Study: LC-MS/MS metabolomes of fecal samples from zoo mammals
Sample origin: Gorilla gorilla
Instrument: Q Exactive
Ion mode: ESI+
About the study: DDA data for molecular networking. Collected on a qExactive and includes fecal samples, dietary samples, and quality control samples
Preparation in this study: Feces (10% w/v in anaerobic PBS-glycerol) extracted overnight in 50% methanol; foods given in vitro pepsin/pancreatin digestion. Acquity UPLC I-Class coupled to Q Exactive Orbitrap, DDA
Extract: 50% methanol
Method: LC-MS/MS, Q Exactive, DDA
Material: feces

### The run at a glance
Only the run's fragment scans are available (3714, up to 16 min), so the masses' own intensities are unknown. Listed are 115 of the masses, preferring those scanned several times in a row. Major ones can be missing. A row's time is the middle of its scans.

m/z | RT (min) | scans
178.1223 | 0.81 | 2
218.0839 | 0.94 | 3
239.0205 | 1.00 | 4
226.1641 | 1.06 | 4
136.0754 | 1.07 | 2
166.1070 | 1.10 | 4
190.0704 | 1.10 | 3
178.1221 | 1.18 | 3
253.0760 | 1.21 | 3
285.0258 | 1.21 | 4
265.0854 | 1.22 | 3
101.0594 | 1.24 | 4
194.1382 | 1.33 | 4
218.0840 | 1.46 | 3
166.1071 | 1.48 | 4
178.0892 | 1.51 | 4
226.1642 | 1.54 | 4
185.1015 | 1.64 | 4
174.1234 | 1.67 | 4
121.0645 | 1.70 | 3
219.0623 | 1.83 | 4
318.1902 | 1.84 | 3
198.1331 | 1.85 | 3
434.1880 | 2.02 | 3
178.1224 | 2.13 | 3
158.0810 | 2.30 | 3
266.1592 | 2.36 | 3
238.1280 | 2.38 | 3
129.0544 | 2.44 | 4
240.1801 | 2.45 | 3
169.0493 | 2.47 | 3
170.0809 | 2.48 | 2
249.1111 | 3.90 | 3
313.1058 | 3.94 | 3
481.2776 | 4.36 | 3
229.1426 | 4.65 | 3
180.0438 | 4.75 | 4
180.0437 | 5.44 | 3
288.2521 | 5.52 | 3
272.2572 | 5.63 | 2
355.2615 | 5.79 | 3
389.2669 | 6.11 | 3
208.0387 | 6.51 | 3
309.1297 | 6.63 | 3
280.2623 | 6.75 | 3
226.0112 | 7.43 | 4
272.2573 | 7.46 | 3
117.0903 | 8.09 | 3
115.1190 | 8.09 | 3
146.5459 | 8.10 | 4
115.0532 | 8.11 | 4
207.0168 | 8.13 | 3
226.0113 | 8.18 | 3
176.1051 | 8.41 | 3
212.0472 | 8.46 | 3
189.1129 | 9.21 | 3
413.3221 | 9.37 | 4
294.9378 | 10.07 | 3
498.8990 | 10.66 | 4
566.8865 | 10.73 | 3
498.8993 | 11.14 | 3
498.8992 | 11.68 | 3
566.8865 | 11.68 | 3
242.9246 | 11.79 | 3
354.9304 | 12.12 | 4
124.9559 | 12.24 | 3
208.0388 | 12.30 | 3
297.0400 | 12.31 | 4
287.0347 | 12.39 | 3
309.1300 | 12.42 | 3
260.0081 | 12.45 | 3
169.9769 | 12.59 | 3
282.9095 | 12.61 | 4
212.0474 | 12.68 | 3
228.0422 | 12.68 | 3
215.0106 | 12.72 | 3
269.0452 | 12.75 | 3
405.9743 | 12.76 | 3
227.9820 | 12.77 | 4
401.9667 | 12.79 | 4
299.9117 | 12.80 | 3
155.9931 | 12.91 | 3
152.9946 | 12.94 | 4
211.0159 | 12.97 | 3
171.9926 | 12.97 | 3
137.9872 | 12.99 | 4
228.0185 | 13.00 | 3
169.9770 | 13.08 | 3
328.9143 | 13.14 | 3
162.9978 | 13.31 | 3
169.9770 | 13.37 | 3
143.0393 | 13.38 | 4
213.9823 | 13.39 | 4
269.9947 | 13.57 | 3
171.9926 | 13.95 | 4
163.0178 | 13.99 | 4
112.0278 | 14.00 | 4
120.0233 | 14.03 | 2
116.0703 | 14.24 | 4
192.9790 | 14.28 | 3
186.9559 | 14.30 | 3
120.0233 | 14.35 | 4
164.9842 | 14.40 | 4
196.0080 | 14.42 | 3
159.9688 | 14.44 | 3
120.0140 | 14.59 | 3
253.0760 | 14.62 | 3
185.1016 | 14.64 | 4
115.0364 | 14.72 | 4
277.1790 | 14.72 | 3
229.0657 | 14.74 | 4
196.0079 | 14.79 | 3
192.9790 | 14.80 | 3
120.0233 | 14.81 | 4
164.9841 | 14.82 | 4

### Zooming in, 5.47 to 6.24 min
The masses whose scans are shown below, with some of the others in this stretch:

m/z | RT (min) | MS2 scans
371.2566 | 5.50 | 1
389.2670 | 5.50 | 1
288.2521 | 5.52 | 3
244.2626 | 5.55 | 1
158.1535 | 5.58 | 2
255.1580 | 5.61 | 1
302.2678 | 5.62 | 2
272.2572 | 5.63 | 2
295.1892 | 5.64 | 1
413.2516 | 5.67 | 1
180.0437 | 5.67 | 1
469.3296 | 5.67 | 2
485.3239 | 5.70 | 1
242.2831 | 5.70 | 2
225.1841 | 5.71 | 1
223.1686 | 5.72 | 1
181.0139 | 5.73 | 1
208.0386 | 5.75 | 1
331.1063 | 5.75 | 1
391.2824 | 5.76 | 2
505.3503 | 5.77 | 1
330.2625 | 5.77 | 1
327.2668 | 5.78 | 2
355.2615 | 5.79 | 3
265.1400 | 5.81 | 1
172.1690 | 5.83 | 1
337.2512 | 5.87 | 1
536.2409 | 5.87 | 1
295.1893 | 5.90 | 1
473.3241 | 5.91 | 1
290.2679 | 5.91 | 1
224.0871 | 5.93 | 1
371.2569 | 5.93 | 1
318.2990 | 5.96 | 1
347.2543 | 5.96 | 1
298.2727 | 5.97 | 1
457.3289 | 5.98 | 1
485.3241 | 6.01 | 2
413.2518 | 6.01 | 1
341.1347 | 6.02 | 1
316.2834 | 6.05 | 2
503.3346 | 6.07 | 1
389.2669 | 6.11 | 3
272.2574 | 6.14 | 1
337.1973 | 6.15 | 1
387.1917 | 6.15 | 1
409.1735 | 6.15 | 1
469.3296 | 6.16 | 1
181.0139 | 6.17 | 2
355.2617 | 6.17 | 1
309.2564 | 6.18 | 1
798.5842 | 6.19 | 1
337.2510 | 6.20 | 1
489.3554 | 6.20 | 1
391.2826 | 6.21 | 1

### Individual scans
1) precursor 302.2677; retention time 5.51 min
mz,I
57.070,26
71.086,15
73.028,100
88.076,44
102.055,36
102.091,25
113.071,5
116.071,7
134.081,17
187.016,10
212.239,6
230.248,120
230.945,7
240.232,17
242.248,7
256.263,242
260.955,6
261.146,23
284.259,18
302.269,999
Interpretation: Likely formula C17H35NO3 ([M+H]+, ion C17H36NO3+). Estimated probability 0.73.
Peak assignments:
57.070 C4H9+
71.086 C5H11+
73.028 C3H5O2+
88.076 C4H10NO+
102.055 C4H8NO2+
102.091 C5H12NO+
134.081 C5H12NO3+
230.248 C14H32NO+ (C3H4O2 lost)
240.232 C15H30NO+ (C2H6O2 lost)
256.263 C16H34NO+ (CH2O2 lost)
284.259 C17H34NO2+ (H2O lost)
302.269 C17H36NO3+ precursor

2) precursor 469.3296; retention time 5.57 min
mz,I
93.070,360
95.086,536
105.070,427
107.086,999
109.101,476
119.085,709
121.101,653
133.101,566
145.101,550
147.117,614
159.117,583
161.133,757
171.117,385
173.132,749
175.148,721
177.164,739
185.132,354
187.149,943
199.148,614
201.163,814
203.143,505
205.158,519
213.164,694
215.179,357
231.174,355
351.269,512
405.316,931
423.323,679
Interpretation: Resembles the [M+H-H2O]+ spectrum of Asiatic Acid (CC1CCC2(C(=O)O)CCC3(C)C(=CCC4C5(C)CC(O)C(O)C(C)(CO)C5CCC43C)C2C1C, m/z 471.3469); the precursor differs by -H2. That gives C30H45O4+. The formula is firmer than the structure.
Peak assignments:
93.070 C7H9+
95.086 C7H11+
105.070 C8H9+
107.086 C8H11+
109.101 C8H13+
119.085 C9H11+
121.101 C9H13+
133.101 C10H13+
145.101 C11H13+
147.117 C11H15+
159.117 C12H15+
161.133 C12H17+
171.117 C13H15+
173.132 C13H17+
175.148 C13H19+
177.164 C13H21+
185.132 C14H17+
187.149 C14H19+
199.148 C15H19+
201.163 C15H21+
203.143 C14H19O+
205.158 C14H21O+
213.164 C16H21+
215.179 C16H23+
405.316 C29H41O+ (CH2O2 + H2O lost)

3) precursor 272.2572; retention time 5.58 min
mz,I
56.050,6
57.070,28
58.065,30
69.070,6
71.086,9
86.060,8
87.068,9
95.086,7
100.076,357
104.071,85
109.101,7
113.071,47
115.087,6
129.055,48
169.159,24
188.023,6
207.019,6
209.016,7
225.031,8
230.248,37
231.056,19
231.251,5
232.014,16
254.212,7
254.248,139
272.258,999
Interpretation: Likely formula C16H33NO2 ([M+H]+, ion C16H34NO2+). Estimated probability 0.91.
Peak assignments:
57.070 C4H9+
58.065 C3H8N+
100.076 C5H10NO+
104.071 C4H10NO2+
169.159 C11H21O+
230.248 C14H32NO+ (C2H2O lost)
254.248 C16H32NO+ (H2O lost)
272.258 C16H34NO2+ precursor
Possible structures for C16H33NO2 [M+H]+ (probability):
4-dodecyl-4-oxidomorpholin-4-ium, CCCCCCCCCCCC[N+]1([O-])CCOCC1: 0.23
not listed: 0.77

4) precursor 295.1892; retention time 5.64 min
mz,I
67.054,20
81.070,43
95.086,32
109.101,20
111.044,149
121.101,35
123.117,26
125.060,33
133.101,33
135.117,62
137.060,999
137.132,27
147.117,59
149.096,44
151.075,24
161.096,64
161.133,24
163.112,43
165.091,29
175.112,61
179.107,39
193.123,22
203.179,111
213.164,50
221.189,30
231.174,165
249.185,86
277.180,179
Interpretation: Ion formula C17H27O4+; adduct and structure open. Estimated probability 0.99.
Peak assignments:
81.070 C6H9+
111.044 C6H7O2+
135.117 C10H15+
137.060 C8H9O2+
147.117 C11H15+
149.096 C10H13O+
161.096 C11H13O+
163.112 C11H15O+
175.112 C12H15O+
203.179 C15H23+ (C2H4O4 lost)
213.164 C16H21+
231.174 C16H23O+ (CH2O2 + H2O lost)
249.185 C16H25O2+ (CH2O2 lost)
277.180 C17H25O3+ (H2O lost)

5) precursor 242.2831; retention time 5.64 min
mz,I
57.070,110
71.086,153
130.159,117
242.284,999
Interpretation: Ion formula C16H36N+; adduct and structure open. Estimated probability 1.00. Likely class: Organonitrogen compounds.
Peak assignments:
57.070 C4H9+
71.086 C5H11+
130.159 C8H20N+
242.284 C16H36N+ precursor

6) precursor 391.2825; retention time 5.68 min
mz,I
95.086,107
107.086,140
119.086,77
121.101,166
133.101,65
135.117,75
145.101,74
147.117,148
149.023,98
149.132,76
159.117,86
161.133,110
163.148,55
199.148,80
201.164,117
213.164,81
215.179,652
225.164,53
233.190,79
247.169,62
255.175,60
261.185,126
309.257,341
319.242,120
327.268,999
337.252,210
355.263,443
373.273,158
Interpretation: Neutral formula C24H38O4 ([M+H]+); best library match 12-Ketolithocholic acid, SMILES CC(CCC(=O)O)C1CCC2C3CCC4CC(O)CCC4(C)C3CC(=O)C12C. Compound class: Lipids and lipid-like molecules > Steroids and steroid derivatives.
Peak assignments:
95.086 C7H11+
107.086 C8H11+
119.086 C9H11+
121.101 C9H13+
133.101 C10H13+
135.117 C10H15+
145.101 C11H13+
147.117 C11H15+
149.132 C11H17+
159.117 C12H15+
161.133 C12H17+
163.148 C12H19+
199.148 C15H19+
201.164 C15H21+
213.164 C16H21+
215.179 C16H23+
247.169 C16H23O2+
261.185 C17H25O2+
309.257 C23H33+
319.242 C24H31+
327.268 C23H35O+ (CH2O2 + H2O lost)
337.252 C24H33O+ (3 H2O lost)
355.263 C24H35O2+ (2 H2O lost)
373.273 C24H37O3+ (H2O lost)

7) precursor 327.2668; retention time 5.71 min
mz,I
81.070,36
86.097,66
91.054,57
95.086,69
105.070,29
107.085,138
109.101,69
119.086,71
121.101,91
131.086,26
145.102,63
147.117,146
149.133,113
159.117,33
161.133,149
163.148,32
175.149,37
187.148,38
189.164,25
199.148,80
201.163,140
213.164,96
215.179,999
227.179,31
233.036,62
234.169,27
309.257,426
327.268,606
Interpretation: Ion formula C23H35O+; adduct and structure open. Estimated probability 1.00. Likely class: Steroids and steroid derivatives.
Peak assignments:
91.054 C7H7+
95.086 C7H11+
107.085 C8H11+
109.101 C8H13+
119.086 C9H11+
121.101 C9H13+
145.102 C11H13+
147.117 C11H15+
149.133 C11H17+
161.133 C12H17+
199.148 C15H19+
201.163 C15H21+
213.164 C16H21+
215.179 C16H23+
309.257 C23H33+ (H2O lost)
327.268 C23H35O+ precursor

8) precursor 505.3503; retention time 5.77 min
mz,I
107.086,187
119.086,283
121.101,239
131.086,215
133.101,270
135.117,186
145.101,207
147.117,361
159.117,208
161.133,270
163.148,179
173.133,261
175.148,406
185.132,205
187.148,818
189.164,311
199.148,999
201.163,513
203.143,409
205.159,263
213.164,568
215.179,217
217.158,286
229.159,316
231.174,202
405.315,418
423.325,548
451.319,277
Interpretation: Likely formula C30H48O6 ([M+H]+, ion C30H49O6+). Estimated probability 0.98. Likely class: Prenol lipids.
Peak assignments:
107.086 C8H11+
119.086 C9H11+
121.101 C9H13+
131.086 C10H11+
133.101 C10H13+
135.117 C10H15+
145.101 C11H13+
147.117 C11H15+
159.117 C12H15+
161.133 C12H17+
163.148 C12H19+
173.133 C13H17+
175.148 C13H19+
185.132 C14H17+
187.148 C14H19+
189.164 C14H21+
199.148 C15H19+
201.163 C15H21+
203.143 C14H19O+
205.159 C14H21O+
213.164 C16H21+
215.179 C16H23+
217.158 C15H21O+
229.159 C16H21O+
231.174 C16H23O+
405.315 C29H41O+
423.325 C29H43O2+
Possible structures for C30H48O6 [M+H]+ (probability):
1,2,3,19-Tetrahydroxyurs-12-en-28-oic acid, CC1CCC2(C(=O)O)CCC3(C)C(=CCC4C5(C)C(O)C(O)C(O)C(C)(C)C5CCC43C)C2C1(C)O: 0.22
Myrianthic acid, CC1CCC2(C(=O)O)CCC3(C)C(=CCC4C5(C)CC(O)C(O)C(C)(CO)C5CCC43C)C2C1(C)O: 0.21
Roxburic acid, CC1CCC2(C(=O)O)CCC3(C)C(=CCC4C5(C)CC(O)C(O)C(C)(C)C5CC(O)C43C)C2C1(C)O: 0.04
not listed: 0.53

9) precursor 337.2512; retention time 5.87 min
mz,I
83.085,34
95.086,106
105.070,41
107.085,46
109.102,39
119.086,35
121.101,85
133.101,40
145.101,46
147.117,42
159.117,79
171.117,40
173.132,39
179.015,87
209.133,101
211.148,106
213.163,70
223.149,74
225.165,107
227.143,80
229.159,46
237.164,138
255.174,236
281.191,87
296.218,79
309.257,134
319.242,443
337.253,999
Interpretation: Ion formula C24H33O+; adduct and structure open. Estimated probability 0.90.
Peak assignments:
83.085 C6H11+
95.086 C7H11+
105.070 C8H9+
107.085 C8H11+
109.102 C8H13+
119.086 C9H11+
121.101 C9H13+
133.101 C10H13+
145.101 C11H13+
147.117 C11H15+
159.117 C12H15+
171.117 C13H15+
173.132 C13H17+
209.133 C16H17+
211.148 C16H19+
223.149 C17H19+
225.165 C17H21+
227.143 C16H19O+
229.159 C16H21O+
237.164 C18H21+
255.174 C18H23O+ (C6H10 lost)
309.257 C23H33+ (CO lost)
319.242 C24H31+ (H2O lost)
337.253 C24H33O+ precursor

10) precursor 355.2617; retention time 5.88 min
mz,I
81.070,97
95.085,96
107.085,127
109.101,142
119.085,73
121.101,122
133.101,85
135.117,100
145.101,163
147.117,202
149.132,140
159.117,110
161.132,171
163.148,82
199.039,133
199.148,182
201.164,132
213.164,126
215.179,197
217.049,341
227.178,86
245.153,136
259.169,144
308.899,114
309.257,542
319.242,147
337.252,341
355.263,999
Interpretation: Comes out with scan 6, and the two masses fit one molecule, C24H38O4, as [M+H]+ there and [M+H-2H2O]+ here. That would make the ion C24H35O2+.
Peak assignments:
81.070 C6H9+
95.085 C7H11+
107.085 C8H11+
109.101 C8H13+
119.085 C9H11+
121.101 C9H13+
133.101 C10H13+
135.117 C10H15+
145.101 C11H13+
147.117 C11H15+
149.132 C11H17+
159.117 C12H15+
161.132 C12H17+
163.148 C12H19+
199.148 C15H19+
201.164 C15H21+
213.164 C16H21+
215.179 C16H23+
245.153 C16H21O2+
259.169 C17H23O2+ (C7H12 lost)
309.257 C23H33+ (CH2O2 lost)
319.242 C24H31+ (2 H2O lost)
337.252 C24H33O+ (H2O lost)
355.263 C24H35O2+ precursor

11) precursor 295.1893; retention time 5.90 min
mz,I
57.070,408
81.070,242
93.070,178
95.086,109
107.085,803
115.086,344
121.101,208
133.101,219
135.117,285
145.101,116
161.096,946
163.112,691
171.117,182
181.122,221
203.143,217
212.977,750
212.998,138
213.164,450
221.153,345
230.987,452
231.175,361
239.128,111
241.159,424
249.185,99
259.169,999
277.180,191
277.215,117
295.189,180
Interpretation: Ion formula C17H27O4+; adduct and structure open. Estimated probability 0.99.
Peak assignments:
57.070 C4H9+
81.070 C6H9+
93.070 C7H9+
95.086 C7H11+
107.085 C8H11+
121.101 C9H13+
133.101 C10H13+
135.117 C10H15+
145.101 C11H13+
161.096 C11H13O+
163.112 C11H15O+
181.122 C11H17O2+
203.143 C14H19O+ (C3H8O3 lost)
213.164 C16H21+
221.153 C14H21O2+ (C3H6O2 lost)
231.175 C16H23O+ (CH2O2 + H2O lost)
239.128 C13H19O4+ (C4H8 lost)
241.159 C17H21O+ (3 H2O lost)
249.185 C16H25O2+ (CH2O2 lost)
259.169 C17H23O2+ (2 H2O lost)
277.180 C17H25O3+ (H2O lost)
295.189 C17H27O4+ precursor

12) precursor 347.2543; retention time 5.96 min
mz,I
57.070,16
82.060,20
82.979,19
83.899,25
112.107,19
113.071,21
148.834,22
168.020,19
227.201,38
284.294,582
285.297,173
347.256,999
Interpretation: Ion formula C20H36NaO3+; adduct and structure open. This ion alone may not settle the call.

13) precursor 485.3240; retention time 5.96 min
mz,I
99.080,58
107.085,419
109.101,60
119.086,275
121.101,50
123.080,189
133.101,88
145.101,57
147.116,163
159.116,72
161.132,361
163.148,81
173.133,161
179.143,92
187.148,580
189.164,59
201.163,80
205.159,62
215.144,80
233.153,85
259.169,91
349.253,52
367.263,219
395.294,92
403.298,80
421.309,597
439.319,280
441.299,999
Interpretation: Ion formula C30H45O5+; adduct and structure open. Estimated probability 1.00.
Peak assignments:
99.080 C6H11O+
107.085 C8H11+
109.101 C8H13+
119.086 C9H11+
121.101 C9H13+
123.080 C8H11O+
133.101 C10H13+
145.101 C11H13+
147.116 C11H15+
159.116 C12H15+
161.132 C12H17+
163.148 C12H19+
173.133 C13H17+
179.143 C12H19O+
187.148 C14H19+
189.164 C14H21+
201.163 C15H21+
205.159 C14H21O+
233.153 C15H21O2+
259.169 C17H23O2+
349.253 C25H33O+
367.263 C25H35O2+
395.294 C27H39O2+ (C3H6O3 lost)
403.298 C29H39O+
421.309 C29H41O2+ (CH2O2 + H2O lost)
441.299 C28H41O4+ (C2H4O lost)

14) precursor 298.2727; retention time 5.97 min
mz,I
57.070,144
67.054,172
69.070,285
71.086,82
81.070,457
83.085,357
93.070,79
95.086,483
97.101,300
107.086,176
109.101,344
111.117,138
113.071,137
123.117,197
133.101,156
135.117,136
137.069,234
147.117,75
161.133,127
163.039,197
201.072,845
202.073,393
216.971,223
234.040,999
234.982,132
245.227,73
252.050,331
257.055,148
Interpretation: Likely formula C18H32O2 ([M+NH4]+, ion C18H36NO2+).

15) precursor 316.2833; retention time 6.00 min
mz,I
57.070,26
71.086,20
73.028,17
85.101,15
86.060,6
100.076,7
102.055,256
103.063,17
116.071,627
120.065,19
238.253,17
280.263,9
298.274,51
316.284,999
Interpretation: Ion formula C18H38NO3+; adduct and structure open. Estimated probability 1.00.
Peak assignments:
57.070 C4H9+
102.055 C4H8NO2+
116.071 C5H10NO2+
298.274 C18H36NO2+ (H2O lost)
316.284 C18H38NO3+ precursor

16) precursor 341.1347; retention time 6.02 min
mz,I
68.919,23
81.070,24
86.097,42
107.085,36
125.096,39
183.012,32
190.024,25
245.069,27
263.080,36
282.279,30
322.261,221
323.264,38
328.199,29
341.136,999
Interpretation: By mass alone: 125.096 C8H13O+, 107.085 C8H11+, 86.097 C5H12N+, 81.070 C6H9+. Often a marker: 86.097 (leucine or isoleucine immonium); isomers are possible.

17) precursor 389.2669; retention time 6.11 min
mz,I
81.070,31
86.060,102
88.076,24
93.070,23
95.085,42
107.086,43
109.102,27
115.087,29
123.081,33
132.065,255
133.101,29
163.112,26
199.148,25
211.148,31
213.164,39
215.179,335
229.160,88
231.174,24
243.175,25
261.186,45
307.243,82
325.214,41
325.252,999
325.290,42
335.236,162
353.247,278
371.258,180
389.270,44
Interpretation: Best ion formula, uncertain: C24H37O4+. Estimated probability 0.82.
Peak assignments:
95.085 C7H11+
107.086 C8H11+
215.179 C16H23+
229.160 C16H21O+
261.186 C17H25O2+
307.243 C23H31+
325.252 C23H33O+ (CH2O2 + H2O lost)
335.236 C24H31O+ (3 H2O lost)
353.247 C24H33O2+ (2 H2O lost)
371.258 C24H35O3+ (H2O lost)
389.270 C24H37O4+ precursor

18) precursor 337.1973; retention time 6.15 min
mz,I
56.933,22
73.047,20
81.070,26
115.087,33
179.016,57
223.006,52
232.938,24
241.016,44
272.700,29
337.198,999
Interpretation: Best ion formula, uncertain: C17H30NaO5+. This ion alone may not settle the call.

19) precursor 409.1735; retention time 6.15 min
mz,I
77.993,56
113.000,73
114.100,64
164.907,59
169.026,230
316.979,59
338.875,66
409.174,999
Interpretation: Best ion formula, uncertain: C21H26N2NaO5+. This ion alone may not settle the call.

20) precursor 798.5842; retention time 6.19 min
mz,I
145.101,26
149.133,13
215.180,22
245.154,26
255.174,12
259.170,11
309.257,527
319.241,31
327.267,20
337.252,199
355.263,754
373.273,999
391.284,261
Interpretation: [2M+NH4]+ of C24H38O4; probably 12-Ketolithocholic acid, CC(CCC(=O)O)C1CCC2C3CCC4CC(O)CCC4(C)C3CC(=O)C12C or a near isomer. Estimated probability 0.73. Likely class: Steroids and steroid derivatives. This ion alone may not settle the call.
Peak assignments:
309.257 C23H33+
337.252 C24H33O+
355.263 C24H35O2+
373.273 C24H37O3+
391.284 C24H39O4+

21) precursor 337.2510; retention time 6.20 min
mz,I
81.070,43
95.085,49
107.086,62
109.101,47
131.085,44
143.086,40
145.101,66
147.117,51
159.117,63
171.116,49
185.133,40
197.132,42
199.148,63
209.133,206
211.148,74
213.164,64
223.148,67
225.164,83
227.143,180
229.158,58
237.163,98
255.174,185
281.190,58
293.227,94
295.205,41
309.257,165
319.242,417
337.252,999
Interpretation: Ion formula C24H33O+; adduct and structure open. A better scan would help confirm this. Estimated probability 0.93.
Peak assignments:
81.070 C6H9+
95.085 C7H11+
107.086 C8H11+
109.101 C8H13+
131.085 C10H11+
143.086 C11H11+
145.101 C11H13+
147.117 C11H15+
159.117 C12H15+
171.116 C13H15+
185.133 C14H17+
197.132 C15H17+
199.148 C15H19+
209.133 C16H17+
211.148 C16H19+
213.164 C16H21+
223.148 C17H19+
225.164 C17H21+
227.143 C16H19O+
229.158 C16H21O+
237.163 C18H21+
255.174 C18H23O+ (C6H10 lost)
281.190 C20H25O+ (C4H8 lost)
293.227 C22H29+ (C2H4O lost)
295.205 C21H27O+ (C3H6 lost)
309.257 C23H33+ (CO lost)
319.242 C24H31+ (H2O lost)
337.252 C24H33O+ precursor

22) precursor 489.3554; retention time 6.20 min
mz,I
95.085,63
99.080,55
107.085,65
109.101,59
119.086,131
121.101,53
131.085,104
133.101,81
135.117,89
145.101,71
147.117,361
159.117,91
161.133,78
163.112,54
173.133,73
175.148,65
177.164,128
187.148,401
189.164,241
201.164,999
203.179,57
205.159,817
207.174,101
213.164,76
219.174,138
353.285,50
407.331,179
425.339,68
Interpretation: Likely formula C30H48O5 ([M+H]+, ion C30H49O5+). Estimated probability 0.92. Likely class: Prenol lipids.
Peak assignments:
95.085 C7H11+
99.080 C6H11O+
107.085 C8H11+
109.101 C8H13+
119.086 C9H11+
121.101 C9H13+
131.085 C10H11+
133.101 C10H13+
135.117 C10H15+
145.101 C11H13+
147.117 C11H15+
159.117 C12H15+
161.133 C12H17+
163.112 C11H15O+
173.133 C13H17+
175.148 C13H19+
177.164 C13H21+
187.148 C14H19+
189.164 C14H21+
201.164 C15H21+
203.179 C15H23+
205.159 C14H21O+
207.174 C14H23O+
213.164 C16H21+
219.174 C15H23O+
353.285 C25H37O+
407.331 C29H43O+
Possible structures for C30H48O5 [M+H]+ (probability):
euscaphic acid, CC1CCC2(C(=O)O)CCC3(C)C(=CCC4C5(C)CC(O)C(O)C(C)(C)C5CCC43C)C2C1(C)O: 0.11
Asiatic Acid, CC1CCC2(C(=O)O)CCC3(C)C(=CCC4C5(C)CC(O)C(O)C(C)(CO)C5CCC43C)C2C1C: 0.09
CC1CC(C(=O)O)C2CCC3(C)C(=CCC4C5(C)CC(O)C(O)C(C)(CO)C5CCC43C)C2C1C: 0.05
CC1CCC2(C(=O)O)CCC3(C)C(=CCC4C5(C)CCC(O)(O)C(C)(CO)C5CCC43C)C2C1C: 0.03
arjunic acid, CC1(C)CCC2(C(=O)O)CCC3(C)C(=CCC4C5(C)CC(O)C(O)C(C)(C)C5CCC43C)C2C1O: 0.03
not listed: 0.69

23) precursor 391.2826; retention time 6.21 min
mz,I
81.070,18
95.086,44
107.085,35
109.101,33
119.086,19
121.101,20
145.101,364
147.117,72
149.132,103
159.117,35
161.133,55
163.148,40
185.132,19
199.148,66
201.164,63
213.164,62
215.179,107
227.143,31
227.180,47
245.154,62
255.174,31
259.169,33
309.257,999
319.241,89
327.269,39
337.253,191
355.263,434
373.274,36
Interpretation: Appears at about the same time as scan 20, and together they fit one molecule, C24H38O4, as [2M+NH4]+ there and [M+H]+ here. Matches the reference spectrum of 12-Ketolithocholic acid. Formula C24H38O4, ion [M+H]+, structure CC(CCC(=O)O)C1CCC2C3CCC4CC(O)CCC4(C)C3CC(=O)C12C. Compound class: Steroids and steroid derivatives.
Peak assignments:
81.070 C6H9+
95.086 C7H11+
107.085 C8H11+
109.101 C8H13+
119.086 C9H11+
121.101 C9H13+
145.101 C11H13+
147.117 C11H15+
149.132 C11H17+
159.117 C12H15+
161.133 C12H17+
163.148 C12H19+
185.132 C14H17+
199.148 C15H19+
201.164 C15H21+
213.164 C16H21+
215.179 C16H23+
227.180 C17H23+
245.154 C16H21O2+
259.169 C17H23O2+
309.257 C23H33+
319.241 C24H31+
327.269 C23H35O+ (CH2O2 + H2O lost)
337.253 C24H33O+ (3 H2O lost)
355.263 C24H35O2+ (2 H2O lost)
373.274 C24H37O3+ (H2O lost)

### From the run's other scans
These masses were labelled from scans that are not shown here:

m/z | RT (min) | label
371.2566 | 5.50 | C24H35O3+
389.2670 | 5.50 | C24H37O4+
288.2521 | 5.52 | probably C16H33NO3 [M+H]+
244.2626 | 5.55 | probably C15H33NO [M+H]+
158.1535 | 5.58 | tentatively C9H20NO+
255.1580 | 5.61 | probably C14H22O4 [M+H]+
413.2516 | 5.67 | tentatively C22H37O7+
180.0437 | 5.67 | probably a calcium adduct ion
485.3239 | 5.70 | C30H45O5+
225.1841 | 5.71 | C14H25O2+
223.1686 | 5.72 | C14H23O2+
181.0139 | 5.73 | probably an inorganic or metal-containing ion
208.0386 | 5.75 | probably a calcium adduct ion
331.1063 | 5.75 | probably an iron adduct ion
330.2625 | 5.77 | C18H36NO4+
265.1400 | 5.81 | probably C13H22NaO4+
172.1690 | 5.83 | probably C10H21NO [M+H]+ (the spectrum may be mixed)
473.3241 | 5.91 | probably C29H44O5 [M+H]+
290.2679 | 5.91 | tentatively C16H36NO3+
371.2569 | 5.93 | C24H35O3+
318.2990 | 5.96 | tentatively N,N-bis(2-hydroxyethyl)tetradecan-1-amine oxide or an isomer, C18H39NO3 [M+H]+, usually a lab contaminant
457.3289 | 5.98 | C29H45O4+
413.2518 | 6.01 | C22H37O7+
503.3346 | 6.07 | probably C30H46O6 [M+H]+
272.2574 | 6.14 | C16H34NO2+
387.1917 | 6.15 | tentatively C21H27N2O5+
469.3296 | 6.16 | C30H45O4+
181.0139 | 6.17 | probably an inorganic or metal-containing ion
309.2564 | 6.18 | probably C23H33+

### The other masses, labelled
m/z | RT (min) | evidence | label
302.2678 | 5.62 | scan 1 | probably C17H35NO3 [M+H]+
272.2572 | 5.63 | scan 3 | probably C16H33NO2 [M+H]+
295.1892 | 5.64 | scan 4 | C17H27O4+
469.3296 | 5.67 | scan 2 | C30H45O4+
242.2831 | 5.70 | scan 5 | C16H36N+
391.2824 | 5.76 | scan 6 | putatively 12-Ketolithocholic acid, C24H38O4 [M+H]+
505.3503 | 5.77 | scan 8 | probably C30H48O6 [M+H]+
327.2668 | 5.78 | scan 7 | C23H35O+
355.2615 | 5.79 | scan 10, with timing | probably [M+H-2H2O]+ of the molecule that gives 391.2824 (putatively 12-Ketolithocholic acid)
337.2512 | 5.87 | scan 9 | C24H33O+
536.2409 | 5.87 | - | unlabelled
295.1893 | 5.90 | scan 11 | C17H27O4+
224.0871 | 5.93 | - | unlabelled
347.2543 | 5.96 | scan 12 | probably C20H36NaO3+
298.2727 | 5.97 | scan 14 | probably C18H32O2 [M+NH4]+
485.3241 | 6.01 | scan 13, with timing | probably [M+H-H2O]+ of the molecule that gives 503.3346 (C30H46O6)
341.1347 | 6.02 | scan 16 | unlabelled
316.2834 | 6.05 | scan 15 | C18H38NO3+
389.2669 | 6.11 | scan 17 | tentatively C24H37O4+
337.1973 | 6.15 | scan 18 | tentatively C17H30NaO5+
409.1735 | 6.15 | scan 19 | tentatively C21H26N2NaO5+
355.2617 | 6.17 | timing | probably [M+H-2H2O]+ of the molecule that gives 391.2826 (putatively 12-Ketolithocholic acid)
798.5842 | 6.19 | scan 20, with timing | probably [2M+NH4]+ of the molecule that gives 391.2826 (putatively 12-Ketolithocholic acid)
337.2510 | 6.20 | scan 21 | probably C24H33O+
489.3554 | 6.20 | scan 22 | probably C30H48O5 [M+H]+
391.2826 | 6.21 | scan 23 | putatively 12-Ketolithocholic acid, C24H38O4 [M+H]+

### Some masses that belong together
- At 5.76 min, 2 masses probably come from one molecule, putatively 12-Ketolithocholic acid (C24H38O4): 391.2824 [M+H]+ and 355.2615 [M+H-2H2O]+.
- At 6.07 min, 2 masses probably come from one molecule, C30H46O6: 503.3346 [M+H]+ and 485.3241 [M+H-H2O]+.
- At 6.21 min, 3 masses probably come from one molecule, putatively 12-Ketolithocholic acid (C24H38O4): 391.2826 [M+H]+, 355.2617 [M+H-2H2O]+ and 798.5842 [2M+NH4]+.